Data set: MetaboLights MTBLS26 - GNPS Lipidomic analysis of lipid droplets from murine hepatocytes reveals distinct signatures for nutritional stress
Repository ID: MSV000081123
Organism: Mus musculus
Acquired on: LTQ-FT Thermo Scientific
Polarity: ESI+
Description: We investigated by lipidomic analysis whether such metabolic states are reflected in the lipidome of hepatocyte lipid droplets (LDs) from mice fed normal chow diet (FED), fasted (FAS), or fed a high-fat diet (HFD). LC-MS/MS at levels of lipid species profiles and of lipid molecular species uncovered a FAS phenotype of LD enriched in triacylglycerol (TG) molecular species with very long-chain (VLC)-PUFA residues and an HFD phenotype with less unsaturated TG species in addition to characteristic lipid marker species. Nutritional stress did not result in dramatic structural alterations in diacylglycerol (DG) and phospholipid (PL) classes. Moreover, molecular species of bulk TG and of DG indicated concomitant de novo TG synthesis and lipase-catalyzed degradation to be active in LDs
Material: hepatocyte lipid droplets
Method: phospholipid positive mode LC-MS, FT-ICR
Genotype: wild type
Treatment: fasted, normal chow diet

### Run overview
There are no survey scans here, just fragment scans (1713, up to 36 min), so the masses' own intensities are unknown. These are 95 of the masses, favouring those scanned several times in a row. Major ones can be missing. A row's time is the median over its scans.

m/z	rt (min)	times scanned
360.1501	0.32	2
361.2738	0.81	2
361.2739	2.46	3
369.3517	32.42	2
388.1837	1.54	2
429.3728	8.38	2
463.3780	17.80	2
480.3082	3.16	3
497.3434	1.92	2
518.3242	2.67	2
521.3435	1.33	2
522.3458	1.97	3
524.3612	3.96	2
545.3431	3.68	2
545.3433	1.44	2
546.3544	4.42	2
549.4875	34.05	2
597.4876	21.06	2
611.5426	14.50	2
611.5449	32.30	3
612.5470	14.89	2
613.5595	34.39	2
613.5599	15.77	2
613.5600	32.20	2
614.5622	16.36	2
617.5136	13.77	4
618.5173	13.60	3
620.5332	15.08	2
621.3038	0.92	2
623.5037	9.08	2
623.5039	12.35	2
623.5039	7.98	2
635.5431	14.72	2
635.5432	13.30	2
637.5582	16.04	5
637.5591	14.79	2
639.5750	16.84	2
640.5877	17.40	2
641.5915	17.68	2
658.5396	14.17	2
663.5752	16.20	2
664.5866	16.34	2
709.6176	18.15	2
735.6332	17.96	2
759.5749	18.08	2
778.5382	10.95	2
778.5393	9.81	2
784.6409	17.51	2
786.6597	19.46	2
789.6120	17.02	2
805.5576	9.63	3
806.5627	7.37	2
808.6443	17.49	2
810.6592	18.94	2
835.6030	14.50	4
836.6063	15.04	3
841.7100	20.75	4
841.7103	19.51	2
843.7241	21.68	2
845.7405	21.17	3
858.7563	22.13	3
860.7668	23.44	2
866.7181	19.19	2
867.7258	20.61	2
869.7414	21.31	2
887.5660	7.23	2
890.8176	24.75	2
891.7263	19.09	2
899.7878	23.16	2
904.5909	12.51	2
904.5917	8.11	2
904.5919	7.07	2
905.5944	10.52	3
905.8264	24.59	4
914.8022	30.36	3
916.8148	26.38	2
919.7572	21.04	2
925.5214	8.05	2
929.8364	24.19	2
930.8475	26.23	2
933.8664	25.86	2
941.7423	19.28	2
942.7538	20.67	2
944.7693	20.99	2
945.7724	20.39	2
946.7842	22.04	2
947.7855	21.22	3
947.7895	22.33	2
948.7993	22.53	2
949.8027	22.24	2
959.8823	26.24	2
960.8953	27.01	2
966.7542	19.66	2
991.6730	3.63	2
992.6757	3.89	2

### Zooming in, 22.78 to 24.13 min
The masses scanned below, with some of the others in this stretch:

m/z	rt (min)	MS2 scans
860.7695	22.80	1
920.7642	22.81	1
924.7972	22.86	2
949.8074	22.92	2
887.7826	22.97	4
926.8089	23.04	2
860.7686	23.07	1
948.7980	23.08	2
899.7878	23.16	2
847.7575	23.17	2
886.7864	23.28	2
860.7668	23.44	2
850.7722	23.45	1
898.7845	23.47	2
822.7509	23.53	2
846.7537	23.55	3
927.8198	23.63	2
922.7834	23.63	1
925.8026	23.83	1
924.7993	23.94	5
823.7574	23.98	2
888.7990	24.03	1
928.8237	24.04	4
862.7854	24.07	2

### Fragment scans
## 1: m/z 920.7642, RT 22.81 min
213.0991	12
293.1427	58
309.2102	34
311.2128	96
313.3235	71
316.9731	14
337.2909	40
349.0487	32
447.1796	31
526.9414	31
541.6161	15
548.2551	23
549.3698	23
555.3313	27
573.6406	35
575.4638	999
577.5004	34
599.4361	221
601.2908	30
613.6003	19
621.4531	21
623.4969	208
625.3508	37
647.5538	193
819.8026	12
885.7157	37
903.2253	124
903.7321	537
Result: Tentative composition C59H102NO6+.
Assigned peaks: 337.2909: C25H37+; 575.4638: C36H63O5+; 599.4361: C37H59O6+

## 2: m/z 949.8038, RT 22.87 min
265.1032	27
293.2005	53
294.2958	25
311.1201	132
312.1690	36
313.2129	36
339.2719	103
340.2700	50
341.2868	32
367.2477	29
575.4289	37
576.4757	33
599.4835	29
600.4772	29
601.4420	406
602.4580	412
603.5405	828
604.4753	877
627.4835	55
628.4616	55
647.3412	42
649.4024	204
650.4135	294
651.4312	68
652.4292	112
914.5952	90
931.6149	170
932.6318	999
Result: Tentative composition C61H106NO6+. What was isolated is the M+1 isotope of that ion.

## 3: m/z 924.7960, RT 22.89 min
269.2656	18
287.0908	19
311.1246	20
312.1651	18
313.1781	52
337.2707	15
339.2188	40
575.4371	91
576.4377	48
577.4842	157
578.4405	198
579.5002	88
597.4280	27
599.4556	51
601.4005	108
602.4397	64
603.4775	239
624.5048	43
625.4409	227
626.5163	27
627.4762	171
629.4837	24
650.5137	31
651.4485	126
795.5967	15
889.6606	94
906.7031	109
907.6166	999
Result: Tentative composition C59H104NO6+. What was isolated is the M+2 isotope of that ion.

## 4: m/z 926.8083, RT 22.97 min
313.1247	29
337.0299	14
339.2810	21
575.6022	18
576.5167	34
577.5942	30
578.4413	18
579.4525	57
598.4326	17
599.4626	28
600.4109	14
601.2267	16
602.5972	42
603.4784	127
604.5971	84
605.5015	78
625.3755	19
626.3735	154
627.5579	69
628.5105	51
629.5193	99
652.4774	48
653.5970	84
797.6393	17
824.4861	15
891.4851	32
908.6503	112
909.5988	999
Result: Tentative composition C59H106NO6+. What was isolated is the M+2 isotope of that ion.

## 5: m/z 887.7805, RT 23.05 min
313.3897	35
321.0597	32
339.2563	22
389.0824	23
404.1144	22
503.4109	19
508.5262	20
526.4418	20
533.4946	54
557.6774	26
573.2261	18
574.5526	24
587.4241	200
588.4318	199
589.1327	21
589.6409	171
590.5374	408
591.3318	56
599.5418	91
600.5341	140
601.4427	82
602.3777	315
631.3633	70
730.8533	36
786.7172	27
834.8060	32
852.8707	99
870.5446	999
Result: Tentative composition C56H104NO6+. What was isolated is the M+1 isotope of that ion.

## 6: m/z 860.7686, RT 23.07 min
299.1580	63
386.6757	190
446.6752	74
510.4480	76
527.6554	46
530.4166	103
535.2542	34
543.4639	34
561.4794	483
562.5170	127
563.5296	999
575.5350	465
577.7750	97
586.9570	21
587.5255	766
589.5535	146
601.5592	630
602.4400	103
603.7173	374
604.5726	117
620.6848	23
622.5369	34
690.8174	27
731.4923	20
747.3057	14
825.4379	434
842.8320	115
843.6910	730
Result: Tentative composition C54H102NO6+.
Assigned peaks: 510.4480: C31H60NO4+; 562.5170: C36H68NO3+; 575.5350: C38H71O3+; 587.5255: C35H71O6+; 589.5535: C39H73O3+; 601.5592: C40H73O3+

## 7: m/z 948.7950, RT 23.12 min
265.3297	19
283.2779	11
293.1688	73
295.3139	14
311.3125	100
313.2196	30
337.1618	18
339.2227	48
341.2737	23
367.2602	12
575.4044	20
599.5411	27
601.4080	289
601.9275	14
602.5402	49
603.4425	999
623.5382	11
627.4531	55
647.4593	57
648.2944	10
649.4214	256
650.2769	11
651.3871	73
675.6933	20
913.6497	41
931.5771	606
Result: Tentative composition C61H106NO6+. This scan alone may not settle the call. Some main peaks are unassigned, so the spectrum may be mixed.

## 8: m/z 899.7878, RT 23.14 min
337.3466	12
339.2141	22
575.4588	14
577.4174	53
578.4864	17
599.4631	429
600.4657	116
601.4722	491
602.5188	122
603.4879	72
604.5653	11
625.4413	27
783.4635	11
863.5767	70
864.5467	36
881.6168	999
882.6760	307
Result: Tentative composition C57H104NO6+. What was isolated is the M+1 isotope of that ion.

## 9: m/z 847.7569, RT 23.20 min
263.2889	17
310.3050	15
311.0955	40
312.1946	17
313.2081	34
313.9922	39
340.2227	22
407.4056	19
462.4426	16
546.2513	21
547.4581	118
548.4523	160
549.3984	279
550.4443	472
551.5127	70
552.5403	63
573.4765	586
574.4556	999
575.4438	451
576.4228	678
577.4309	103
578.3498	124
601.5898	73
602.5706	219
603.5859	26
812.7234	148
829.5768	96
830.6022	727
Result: Tentative composition C53H100NO6+. What was isolated is the M+1 isotope of that ion.

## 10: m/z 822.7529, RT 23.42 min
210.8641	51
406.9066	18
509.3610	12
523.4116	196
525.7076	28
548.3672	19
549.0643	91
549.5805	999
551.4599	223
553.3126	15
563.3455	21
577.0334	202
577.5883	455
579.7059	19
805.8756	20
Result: Tentative composition C51H100NO6+. This scan alone may not settle the call.
Assigned peaks: 577.5883: C39H77O2+

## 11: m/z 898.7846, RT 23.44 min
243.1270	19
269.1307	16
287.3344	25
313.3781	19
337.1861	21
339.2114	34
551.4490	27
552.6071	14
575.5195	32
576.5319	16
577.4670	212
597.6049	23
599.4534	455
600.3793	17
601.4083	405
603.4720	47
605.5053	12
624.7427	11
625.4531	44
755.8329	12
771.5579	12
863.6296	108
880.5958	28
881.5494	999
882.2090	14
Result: Tentative composition C57H104NO6+. This scan alone may not settle the call. Some main peaks are unassigned, so the spectrum may be mixed.

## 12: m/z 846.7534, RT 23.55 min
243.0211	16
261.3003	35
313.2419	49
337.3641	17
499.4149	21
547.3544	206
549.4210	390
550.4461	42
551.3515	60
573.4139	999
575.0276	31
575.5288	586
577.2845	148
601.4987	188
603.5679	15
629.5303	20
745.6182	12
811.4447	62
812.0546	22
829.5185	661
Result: Tentative composition C53H100NO6+. This scan alone may not settle the call. Some main peaks are unassigned, so the spectrum may be mixed.

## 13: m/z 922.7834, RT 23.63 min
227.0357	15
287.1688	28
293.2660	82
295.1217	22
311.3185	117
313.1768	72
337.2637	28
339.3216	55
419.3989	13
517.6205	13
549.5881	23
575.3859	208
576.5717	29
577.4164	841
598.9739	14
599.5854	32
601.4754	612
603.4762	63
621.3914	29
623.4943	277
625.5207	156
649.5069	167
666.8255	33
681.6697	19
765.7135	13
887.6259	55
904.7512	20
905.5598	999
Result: Tentative composition C59H104NO6+. Some main peaks are unassigned, so the spectrum may be mixed.

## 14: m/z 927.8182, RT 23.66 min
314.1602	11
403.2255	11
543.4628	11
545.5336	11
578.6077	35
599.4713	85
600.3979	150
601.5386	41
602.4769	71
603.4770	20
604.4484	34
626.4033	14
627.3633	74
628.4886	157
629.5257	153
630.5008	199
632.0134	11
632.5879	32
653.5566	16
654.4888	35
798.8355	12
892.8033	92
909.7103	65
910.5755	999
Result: Tentative composition C59H108NO6+. What was isolated is the M+1 isotope of that ion.

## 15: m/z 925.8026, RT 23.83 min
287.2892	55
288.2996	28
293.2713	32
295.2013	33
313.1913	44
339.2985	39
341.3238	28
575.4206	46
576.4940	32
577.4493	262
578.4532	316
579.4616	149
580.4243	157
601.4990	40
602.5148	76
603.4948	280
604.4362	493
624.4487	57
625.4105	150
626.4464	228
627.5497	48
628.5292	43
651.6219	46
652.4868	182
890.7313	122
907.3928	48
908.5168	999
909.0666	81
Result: Tentative composition C59H106NO6+. What was isolated is the M+1 isotope of that ion.

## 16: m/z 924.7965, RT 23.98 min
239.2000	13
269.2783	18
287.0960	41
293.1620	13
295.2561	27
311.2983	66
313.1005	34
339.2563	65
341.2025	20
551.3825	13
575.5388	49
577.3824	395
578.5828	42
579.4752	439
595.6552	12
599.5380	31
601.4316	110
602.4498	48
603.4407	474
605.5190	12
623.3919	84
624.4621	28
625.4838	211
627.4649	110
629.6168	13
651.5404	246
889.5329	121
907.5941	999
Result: Tentative composition C59H106NO6+. Some main peaks are unassigned, so the spectrum may be mixed.

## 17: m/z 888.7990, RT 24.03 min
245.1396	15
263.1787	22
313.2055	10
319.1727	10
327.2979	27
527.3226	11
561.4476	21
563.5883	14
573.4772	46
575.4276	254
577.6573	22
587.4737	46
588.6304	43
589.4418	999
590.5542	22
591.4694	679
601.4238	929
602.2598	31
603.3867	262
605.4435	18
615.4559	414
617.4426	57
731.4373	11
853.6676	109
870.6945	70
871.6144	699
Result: Tentative composition C56H106NO6+. This scan alone may not settle the call. Some main peaks are unassigned, so the spectrum may be mixed.

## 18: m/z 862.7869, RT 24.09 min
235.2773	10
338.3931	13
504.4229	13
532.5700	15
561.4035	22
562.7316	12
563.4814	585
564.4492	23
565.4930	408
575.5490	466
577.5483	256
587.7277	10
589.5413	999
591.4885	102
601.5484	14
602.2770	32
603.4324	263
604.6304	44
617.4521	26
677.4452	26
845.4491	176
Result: Tentative composition C54H104NO6+. This scan alone may not settle the call.

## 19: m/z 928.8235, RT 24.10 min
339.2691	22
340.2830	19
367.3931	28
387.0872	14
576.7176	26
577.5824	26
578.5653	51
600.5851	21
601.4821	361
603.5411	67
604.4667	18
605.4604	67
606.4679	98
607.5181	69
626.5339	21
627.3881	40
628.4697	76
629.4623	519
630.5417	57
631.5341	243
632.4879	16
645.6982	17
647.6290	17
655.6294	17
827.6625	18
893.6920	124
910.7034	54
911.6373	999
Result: Tentative composition C59H108NO6+. What was isolated is the M+2 isotope of that ion.

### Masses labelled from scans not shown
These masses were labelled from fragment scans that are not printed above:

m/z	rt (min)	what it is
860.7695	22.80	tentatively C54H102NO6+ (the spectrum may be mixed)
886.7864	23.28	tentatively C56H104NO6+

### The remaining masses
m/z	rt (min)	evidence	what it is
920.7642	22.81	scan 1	tentatively C59H102NO6+
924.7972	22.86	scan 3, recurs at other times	perhaps an isotope peak of C59H104NO6+ (perhaps background, or a peak's tail)
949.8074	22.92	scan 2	perhaps an isotope peak of C61H106NO6+
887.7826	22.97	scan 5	perhaps an isotope peak of C56H104NO6+
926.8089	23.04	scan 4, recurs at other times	perhaps an isotope peak of C59H106NO6+ (perhaps background, or a peak's tail)
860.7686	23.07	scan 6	tentatively C54H102NO6+
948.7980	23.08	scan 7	tentatively C61H106NO6+ (the spectrum may be mixed)
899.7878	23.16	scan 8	perhaps an isotope peak of C57H104NO6+
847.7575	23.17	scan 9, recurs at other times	perhaps an isotope peak of C53H100NO6+ (perhaps background, or a peak's tail)
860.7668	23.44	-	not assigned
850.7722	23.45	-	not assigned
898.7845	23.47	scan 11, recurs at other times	tentatively C57H104NO6+ (the spectrum may be mixed) (perhaps background, or a peak's tail)
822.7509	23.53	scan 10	tentatively C51H100NO6+
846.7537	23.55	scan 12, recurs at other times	tentatively C53H100NO6+ (the spectrum may be mixed) (perhaps background, or a peak's tail)
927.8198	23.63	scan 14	perhaps an isotope peak of C59H108NO6+
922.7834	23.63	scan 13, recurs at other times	tentatively C59H104NO6+ (the spectrum may be mixed) (perhaps background, or a peak's tail)
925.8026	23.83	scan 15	perhaps an isotope peak of C59H106NO6+
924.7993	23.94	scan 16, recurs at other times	tentatively C59H106NO6+ (the spectrum may be mixed) (perhaps background, or a peak's tail)
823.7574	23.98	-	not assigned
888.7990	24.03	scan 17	tentatively C56H106NO6+ (the spectrum may be mixed)
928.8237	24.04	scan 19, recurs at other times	perhaps an isotope peak of C59H108NO6+ (perhaps background, or a peak's tail)
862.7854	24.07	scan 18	tentatively C54H104NO6+